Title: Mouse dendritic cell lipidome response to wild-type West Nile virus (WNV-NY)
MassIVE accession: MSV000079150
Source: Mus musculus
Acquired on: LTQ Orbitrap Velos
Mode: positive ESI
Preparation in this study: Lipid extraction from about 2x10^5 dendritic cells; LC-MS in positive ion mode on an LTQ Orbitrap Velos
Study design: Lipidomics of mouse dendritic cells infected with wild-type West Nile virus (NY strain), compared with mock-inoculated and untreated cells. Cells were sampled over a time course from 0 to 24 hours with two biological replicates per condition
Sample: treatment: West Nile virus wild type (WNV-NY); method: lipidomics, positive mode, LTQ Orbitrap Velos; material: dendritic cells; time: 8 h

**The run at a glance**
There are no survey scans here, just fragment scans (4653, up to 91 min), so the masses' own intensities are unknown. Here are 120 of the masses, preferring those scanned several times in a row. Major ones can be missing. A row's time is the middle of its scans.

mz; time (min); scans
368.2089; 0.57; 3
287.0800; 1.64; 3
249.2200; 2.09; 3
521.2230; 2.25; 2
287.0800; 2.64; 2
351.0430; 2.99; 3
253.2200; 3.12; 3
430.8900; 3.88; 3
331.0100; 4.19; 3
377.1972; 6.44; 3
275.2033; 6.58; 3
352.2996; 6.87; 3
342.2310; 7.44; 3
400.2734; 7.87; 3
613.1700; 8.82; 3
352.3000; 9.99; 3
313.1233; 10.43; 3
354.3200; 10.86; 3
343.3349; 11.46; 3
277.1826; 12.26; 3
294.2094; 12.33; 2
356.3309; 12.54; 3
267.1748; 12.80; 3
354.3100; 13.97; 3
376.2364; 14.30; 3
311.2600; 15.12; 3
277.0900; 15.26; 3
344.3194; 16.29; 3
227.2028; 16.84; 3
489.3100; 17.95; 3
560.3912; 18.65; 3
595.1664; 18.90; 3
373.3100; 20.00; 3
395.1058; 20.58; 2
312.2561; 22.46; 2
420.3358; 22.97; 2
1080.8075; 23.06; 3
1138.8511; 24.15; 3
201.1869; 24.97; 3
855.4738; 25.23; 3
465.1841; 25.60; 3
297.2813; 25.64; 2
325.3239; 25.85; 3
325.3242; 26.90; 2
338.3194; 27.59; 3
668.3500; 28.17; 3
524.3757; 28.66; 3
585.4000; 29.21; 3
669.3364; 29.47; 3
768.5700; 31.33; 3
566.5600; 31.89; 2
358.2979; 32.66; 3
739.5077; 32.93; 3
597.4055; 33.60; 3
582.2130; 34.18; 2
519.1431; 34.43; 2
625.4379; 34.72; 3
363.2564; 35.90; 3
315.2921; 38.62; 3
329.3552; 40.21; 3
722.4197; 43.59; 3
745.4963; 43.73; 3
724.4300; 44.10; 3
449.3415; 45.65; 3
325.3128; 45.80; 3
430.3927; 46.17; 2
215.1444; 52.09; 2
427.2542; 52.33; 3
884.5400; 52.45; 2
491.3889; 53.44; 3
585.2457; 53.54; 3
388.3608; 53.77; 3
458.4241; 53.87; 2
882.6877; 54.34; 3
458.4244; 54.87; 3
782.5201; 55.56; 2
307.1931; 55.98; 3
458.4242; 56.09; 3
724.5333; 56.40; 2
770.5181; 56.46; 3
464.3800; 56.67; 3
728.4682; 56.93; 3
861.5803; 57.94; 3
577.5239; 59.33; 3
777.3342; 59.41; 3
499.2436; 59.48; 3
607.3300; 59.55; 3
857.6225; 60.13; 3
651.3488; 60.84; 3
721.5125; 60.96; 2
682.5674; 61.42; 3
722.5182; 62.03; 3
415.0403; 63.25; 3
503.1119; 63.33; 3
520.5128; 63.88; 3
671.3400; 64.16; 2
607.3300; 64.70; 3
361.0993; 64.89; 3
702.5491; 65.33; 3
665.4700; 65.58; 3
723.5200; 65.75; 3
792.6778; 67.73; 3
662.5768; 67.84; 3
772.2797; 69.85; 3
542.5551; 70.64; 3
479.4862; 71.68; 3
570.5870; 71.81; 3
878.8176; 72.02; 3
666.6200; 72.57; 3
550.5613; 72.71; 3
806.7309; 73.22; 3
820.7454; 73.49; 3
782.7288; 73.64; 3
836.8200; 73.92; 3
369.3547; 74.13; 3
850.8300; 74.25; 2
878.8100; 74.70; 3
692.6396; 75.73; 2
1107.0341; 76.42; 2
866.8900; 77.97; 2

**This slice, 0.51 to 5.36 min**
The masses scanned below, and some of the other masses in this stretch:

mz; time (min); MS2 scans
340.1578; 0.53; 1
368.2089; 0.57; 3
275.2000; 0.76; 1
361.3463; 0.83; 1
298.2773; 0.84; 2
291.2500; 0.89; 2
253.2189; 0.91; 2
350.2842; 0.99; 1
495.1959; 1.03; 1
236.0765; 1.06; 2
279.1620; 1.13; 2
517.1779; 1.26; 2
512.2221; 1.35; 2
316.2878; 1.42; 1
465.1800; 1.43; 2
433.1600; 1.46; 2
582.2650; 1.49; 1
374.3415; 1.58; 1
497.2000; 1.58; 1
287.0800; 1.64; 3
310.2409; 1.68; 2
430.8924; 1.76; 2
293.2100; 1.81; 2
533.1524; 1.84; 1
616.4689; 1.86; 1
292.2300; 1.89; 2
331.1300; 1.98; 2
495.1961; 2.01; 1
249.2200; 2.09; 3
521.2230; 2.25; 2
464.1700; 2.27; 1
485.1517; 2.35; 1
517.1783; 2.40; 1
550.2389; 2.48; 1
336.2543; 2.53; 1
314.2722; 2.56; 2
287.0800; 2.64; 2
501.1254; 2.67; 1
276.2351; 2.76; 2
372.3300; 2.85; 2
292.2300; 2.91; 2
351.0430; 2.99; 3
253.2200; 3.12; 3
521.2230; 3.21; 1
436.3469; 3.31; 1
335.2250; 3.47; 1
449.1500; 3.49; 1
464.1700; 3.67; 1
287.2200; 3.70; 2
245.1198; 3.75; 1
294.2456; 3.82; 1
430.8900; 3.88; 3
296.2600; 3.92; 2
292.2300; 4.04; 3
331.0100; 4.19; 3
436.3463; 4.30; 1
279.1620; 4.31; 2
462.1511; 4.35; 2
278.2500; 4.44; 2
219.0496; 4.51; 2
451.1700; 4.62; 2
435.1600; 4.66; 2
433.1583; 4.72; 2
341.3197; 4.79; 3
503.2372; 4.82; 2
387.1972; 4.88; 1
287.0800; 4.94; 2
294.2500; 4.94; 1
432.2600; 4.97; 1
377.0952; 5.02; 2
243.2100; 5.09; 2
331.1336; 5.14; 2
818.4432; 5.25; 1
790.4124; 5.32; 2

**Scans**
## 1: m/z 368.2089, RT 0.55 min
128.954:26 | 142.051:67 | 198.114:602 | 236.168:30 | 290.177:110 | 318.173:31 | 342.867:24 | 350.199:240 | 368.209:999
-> Ion C19H30NO6+, likely [M+H]+ of C19H29NO6; structure open. Confidence 0.96.
Fragment ions:
  142.051: C6H8NO3+
  198.114: C10H16NO3+
  290.177: C17H24NO3+
  318.173: C18H24NO4+
  350.199: C19H28NO5+
  368.209: C19H30NO6+ precursor

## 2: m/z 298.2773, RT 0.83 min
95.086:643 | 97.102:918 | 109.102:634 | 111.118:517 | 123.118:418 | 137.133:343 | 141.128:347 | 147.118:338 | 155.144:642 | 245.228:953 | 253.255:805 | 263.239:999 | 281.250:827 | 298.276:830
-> Composition C18H36NO2+; not identified further. Confidence 0.98.
Candidates for C18H35NO2 [M+H]+, with the chance of each:
  10-oxooctadecanamide, CCCCCCCCC(=O)CCCCCCCCC(N)=O (25%)
  8-(3-octyloxiran-2-yl)octanamide, CCCCCCCCC1OC1CCCCCCCC(N)=O (8%)
  not listed (67%)
Fragment ions:
  95.086: C7H11+
  97.102: C7H13+
  109.102: C8H13+
  111.118: C8H15+
  123.118: C9H15+
  137.133: C10H17+
  141.128: C9H17O+
  147.118: C11H15+
  155.144: C10H19O+
  245.228: C18H29+
  253.255: C17H33O+
  263.239: C18H31O+
  281.250: C18H33O2+
  298.276: C18H36NO2+ precursor

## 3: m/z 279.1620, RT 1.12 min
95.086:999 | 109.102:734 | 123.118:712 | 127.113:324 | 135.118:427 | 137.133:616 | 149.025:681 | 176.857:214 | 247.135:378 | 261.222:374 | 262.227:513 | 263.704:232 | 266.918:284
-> Composition C16H23O4+; not identified further. Confidence 0.93.
Fragment ions:
  95.086: C7H11+
  109.102: C8H13+
  123.118: C9H15+
  127.113: C8H15O+
  135.118: C10H15+
  137.133: C10H17+
  149.025: C8H5O3+
  247.135: C15H19O3+

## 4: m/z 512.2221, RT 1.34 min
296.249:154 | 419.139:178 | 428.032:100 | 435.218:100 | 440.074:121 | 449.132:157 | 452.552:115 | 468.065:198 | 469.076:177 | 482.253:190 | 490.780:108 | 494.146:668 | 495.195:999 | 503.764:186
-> Best ion formula, uncertain: C30H30N3O5+. Much of the strong signal is not assigned to this ion.

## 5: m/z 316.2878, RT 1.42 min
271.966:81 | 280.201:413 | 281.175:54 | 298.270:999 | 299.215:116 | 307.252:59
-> Best ion formula, uncertain: C18H38NO3+. Another ion of the same compound would help confirm this. Much of the strong signal is not assigned to this ion.

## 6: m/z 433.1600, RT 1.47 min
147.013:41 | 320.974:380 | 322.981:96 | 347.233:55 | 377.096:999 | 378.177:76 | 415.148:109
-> Neutral losses: H2O to 415.148, C4H8 to 377.096. No confident formula. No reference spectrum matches.

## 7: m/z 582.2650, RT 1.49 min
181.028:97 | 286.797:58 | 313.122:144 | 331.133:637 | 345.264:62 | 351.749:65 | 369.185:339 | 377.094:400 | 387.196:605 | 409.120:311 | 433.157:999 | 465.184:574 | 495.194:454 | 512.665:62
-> Formula candidates: C34H36N3O6+, score 0.23. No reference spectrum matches.

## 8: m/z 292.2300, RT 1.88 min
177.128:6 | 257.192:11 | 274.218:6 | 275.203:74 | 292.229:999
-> Composition C18H30NO2+; not identified further. Confidence 1.00.
Fragment ions:
  177.128: C12H17O+
  257.192: C18H25O+
  274.218: C18H28NO+
  275.203: C18H27O2+
  292.229: C18H30NO2+ precursor

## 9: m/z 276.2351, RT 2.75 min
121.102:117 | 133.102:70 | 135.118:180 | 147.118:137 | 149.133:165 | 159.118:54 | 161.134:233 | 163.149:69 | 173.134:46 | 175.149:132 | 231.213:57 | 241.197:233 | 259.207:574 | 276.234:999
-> Composition C18H30NO+; not identified further. Confidence 0.98.
Fragment ions:
  121.102: C9H13+
  133.102: C10H13+
  135.118: C10H15+
  147.118: C11H15+
  149.133: C11H17+
  159.118: C12H15+
  161.134: C12H17+
  163.149: C12H19+
  173.134: C13H17+
  175.149: C13H19+
  231.213: C17H27+
  241.197: C18H25+
  259.207: C18H27O+
  276.234: C18H30NO+ precursor

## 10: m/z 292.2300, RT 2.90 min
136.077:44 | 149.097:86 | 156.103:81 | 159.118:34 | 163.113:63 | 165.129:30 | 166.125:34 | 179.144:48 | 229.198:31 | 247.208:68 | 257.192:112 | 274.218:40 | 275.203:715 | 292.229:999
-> Composition C18H30NO2+; not identified further. Confidence 0.97.
Fragment ions:
  136.077: C8H10NO+
  149.097: C10H13O+
  156.103: C8H14NO2+
  159.118: C12H15+
  163.113: C11H15O+
  165.129: C11H17O+
  166.125: C10H16NO+
  179.144: C12H19O+
  229.198: C17H25+
  247.208: C17H27O+
  257.192: C18H25O+
  274.218: C18H28NO+
  275.203: C18H27O2+
  292.229: C18H30NO2+ precursor

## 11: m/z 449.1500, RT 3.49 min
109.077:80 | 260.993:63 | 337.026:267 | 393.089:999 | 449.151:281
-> By mass alone: 109.077 C6H9N2+. Formula candidates: C21H26N2O7P+, score 0.09. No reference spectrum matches.

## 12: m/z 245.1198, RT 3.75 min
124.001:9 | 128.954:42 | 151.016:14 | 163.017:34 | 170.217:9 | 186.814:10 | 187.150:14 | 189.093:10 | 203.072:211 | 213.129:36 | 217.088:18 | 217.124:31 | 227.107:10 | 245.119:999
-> Best ion formula, uncertain: C15H17O3+. Confidence 0.66.
Fragment ions:
  189.093: C12H13O2+
  203.072: C12H11O3+
  217.088: C13H13O3+
  217.124: C14H17O2+
  245.119: C15H17O3+ precursor

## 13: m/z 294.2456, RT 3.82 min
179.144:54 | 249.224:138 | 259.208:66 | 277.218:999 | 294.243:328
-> Composition C18H32NO2+; not identified further. Confidence 1.00.
Fragment ions:
  179.144: C12H19O+
  249.224: C17H29O+
  259.208: C18H27O+
  277.218: C18H29O2+
  294.243: C18H32NO2+ precursor

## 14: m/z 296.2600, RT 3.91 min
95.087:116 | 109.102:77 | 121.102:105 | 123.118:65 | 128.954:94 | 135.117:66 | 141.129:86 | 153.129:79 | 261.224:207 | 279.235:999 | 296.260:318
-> Composition C18H34NO2+; not identified further. Confidence 0.93.
Fragment ions:
  95.087: C7H11+
  109.102: C8H13+
  121.102: C9H13+
  123.118: C9H15+
  135.117: C10H15+
  141.129: C9H17O+
  153.129: C10H17O+
  261.224: C18H29O+
  279.235: C18H31O2+
  296.260: C18H34NO2+ precursor

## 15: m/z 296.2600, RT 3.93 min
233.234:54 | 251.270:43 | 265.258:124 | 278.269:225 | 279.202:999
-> Composition C18H34NO2+; not identified further. A better scan would help confirm this. Much of the strong signal is not assigned to this ion.

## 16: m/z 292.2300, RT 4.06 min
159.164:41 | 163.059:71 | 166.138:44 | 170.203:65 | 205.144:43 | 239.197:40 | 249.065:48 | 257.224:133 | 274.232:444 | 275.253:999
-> Composition C18H30NO2+; not identified further. A better scan would help confirm this. Much of the strong signal is not assigned to this ion.

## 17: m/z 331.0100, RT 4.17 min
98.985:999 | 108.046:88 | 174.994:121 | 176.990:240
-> By mass alone: 108.046 C6H6NO+. Formula candidates: C9H8N4O8P+, score 0.24. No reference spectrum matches.

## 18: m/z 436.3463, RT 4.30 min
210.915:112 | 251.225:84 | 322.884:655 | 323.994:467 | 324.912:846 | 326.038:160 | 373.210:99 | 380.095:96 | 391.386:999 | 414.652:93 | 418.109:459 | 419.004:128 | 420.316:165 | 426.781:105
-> Best ion formula, uncertain: C26H46NO4+. Much of the strong signal is not assigned to this ion.

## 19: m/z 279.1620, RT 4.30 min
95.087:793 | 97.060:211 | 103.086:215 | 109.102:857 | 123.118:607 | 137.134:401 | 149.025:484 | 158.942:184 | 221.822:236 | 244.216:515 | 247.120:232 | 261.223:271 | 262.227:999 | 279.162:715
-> Ion C16H23O4+, likely [M+H]+ of C16H22O4; structure open. Confidence 0.78.
Candidates for C16H22O4 [M+H]+, with the chance of each:
  Dibutyl phthalate, CCCCOC(=O)c1ccccc1C(=O)OCCCC (14%)
  Diisobutyl phthalate, CC(C)COC(=O)c1ccccc1C(=O)OCC(C)C (11%)
  MEHP, CCCCC(CC)COC(=O)c1ccccc1C(=O)O (4%)
  Octyl hydrogen phthalate, CCCCCCCCOC(=O)c1ccccc1C(=O)O (3%)
  not listed (68%)
Fragment ions:
  95.087: C7H11+
  109.102: C8H13+
  123.118: C9H15+
  137.134: C10H17+
  149.025: C8H5O3+
  279.162: C16H23O4+ precursor

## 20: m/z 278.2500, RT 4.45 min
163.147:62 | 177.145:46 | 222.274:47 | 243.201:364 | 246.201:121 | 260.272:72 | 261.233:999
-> Composition C18H32NO+; not identified further. A better scan would help confirm this. Much of the strong signal is not assigned to this ion.

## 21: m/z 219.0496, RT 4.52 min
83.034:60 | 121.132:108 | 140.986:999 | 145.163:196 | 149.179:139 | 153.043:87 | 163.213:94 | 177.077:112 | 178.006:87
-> Best ion formula, uncertain: C12H11O2S+. A better scan would help confirm this. Much of the strong signal is not assigned to this ion.

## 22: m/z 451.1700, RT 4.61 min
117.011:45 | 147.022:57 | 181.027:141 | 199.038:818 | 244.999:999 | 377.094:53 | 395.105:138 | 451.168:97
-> Best ion formula, uncertain: C19H33O8P2+. Confidence 0.51.
Fragment ions:
  147.022: C5H8O3P+
  181.027: C5H10O5P+
  244.999: C5H11O7P2+
  377.094: C15H23O7P2+
  395.105: C15H25O8P2+
  451.168: C19H33O8P2+ precursor

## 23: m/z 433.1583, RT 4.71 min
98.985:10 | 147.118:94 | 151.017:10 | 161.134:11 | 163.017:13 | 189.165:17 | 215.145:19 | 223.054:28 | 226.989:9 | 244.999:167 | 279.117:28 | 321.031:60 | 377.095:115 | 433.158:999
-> Neutral losses: C4H8 to 377.095. By mass alone: 161.134 C12H17+, 147.118 C11H15+. Formula candidates: C19H31O7P2+, score 0.16. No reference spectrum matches.

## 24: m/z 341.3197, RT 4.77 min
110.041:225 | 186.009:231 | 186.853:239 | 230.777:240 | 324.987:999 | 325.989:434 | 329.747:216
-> Best ion formula, uncertain: C20H41N2O2+.

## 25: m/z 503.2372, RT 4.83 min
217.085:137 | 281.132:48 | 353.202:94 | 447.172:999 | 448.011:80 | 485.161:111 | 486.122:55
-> Formula candidates: C33H31N2O3+, score 0.20. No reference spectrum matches.

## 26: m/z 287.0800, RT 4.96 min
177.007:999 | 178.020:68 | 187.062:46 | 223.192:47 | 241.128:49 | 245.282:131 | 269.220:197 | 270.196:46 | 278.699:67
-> Formula candidates: C13H11N4O4+, score 0.13. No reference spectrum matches.

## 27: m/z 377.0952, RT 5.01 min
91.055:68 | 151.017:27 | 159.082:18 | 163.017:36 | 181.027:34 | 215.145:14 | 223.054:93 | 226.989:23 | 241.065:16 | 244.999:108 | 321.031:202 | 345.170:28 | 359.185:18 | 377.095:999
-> Neutral losses: C4H8 to 321.031. By mass alone: 91.055 C7H7+. Often a marker: 91.055 (benzyl or tropylium); isomers are possible. No confident formula. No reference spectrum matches.

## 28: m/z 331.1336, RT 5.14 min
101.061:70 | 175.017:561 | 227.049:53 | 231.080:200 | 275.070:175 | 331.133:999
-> Best ion formula, uncertain: C15H24O6P+. Confidence 0.50.
Candidates for C15H23O6P [M+H]+, with the chance of each:
  CCCCOP(=O)(OCC1(CO)COC1)Oc1ccccc1 (in silico) (15%)
  not listed (85%)
Fragment ions:
  101.061: C5H9O2+
  175.017: C6H8O4P+
  227.049: C10H12O4P+
  231.080: C10H16O4P+
  275.070: C11H16O6P+
  331.133: C15H24O6P+ precursor

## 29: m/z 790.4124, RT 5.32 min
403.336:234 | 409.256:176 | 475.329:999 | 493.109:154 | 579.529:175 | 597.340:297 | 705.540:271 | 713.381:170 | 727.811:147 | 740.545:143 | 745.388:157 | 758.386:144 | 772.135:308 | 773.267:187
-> Neutral losses: CH4O to 758.386, CH3NO to 745.388. No confident formula. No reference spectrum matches.

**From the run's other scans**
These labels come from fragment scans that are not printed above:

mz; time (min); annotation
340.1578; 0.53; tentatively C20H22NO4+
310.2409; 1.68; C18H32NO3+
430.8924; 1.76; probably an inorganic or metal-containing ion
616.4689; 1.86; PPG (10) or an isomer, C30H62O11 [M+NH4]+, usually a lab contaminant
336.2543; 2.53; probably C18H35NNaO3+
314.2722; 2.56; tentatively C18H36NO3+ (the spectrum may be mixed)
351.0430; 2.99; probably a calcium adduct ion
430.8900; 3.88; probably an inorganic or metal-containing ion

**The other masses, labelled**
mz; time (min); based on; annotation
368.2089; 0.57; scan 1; probably C19H29NO6 [M+H]+
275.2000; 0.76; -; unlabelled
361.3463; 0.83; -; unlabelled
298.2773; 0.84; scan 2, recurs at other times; C18H36NO2+ (perhaps background, or a peak's tail)
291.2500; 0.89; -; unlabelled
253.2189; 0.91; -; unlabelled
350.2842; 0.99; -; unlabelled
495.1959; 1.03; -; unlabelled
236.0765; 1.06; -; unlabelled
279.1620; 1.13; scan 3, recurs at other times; C16H23O4+ (perhaps background, or a peak's tail)
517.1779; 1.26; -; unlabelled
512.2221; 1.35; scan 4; tentatively C30H30N3O5+ (the spectrum may be mixed)
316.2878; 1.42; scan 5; tentatively C18H38NO3+ (the spectrum may be mixed)
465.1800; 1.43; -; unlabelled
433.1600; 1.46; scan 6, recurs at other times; unlabelled (perhaps background, or a peak's tail)
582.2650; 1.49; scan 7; unlabelled
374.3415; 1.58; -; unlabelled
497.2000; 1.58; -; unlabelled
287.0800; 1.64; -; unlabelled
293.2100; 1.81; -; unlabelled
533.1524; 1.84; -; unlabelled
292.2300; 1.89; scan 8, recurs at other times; C18H30NO2+ (perhaps background, or a peak's tail)
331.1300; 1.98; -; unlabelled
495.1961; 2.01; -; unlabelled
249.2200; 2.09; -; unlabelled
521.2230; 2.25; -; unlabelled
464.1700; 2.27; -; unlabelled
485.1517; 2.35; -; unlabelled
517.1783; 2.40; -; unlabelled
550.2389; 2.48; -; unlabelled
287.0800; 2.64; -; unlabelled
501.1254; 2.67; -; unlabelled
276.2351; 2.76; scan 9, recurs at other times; C18H30NO+ (perhaps background, or a peak's tail)
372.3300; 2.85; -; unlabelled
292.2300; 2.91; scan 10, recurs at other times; C18H30NO2+ (perhaps background, or a peak's tail)
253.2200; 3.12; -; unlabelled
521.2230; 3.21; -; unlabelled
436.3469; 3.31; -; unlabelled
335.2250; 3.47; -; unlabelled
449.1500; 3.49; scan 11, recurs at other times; unlabelled (perhaps background, or a peak's tail)
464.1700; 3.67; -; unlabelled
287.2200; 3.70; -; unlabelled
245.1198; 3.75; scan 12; tentatively C15H17O3+
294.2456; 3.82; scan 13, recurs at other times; C18H32NO2+ (perhaps background, or a peak's tail)
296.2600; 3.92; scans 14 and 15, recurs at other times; C18H34NO2+ (perhaps background, or a peak's tail)
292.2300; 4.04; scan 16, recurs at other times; probably C18H30NO2+ (the spectrum may be mixed) (perhaps background, or a peak's tail)
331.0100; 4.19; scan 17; unlabelled
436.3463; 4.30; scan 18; tentatively C26H46NO4+ (the spectrum may be mixed)
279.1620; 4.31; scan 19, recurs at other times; probably C16H22O4 [M+H]+ (perhaps background, or a peak's tail)
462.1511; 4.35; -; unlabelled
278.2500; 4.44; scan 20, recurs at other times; probably C18H32NO+ (the spectrum may be mixed) (perhaps background, or a peak's tail)
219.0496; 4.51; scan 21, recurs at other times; tentatively C12H11O2S+ (the spectrum may be mixed) (perhaps background, or a peak's tail)
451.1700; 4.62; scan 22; tentatively C19H33O8P2+
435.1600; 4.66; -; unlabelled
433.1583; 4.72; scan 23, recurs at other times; unlabelled (perhaps background, or a peak's tail)
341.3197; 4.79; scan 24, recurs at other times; tentatively C20H41N2O2+ (perhaps background, or a peak's tail)
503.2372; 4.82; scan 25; unlabelled
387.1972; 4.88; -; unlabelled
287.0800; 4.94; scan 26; unlabelled
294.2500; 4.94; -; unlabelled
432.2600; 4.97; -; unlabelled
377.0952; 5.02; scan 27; unlabelled
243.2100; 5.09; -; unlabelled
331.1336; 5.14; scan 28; tentatively C15H24O6P+
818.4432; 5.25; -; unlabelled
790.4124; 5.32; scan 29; unlabelled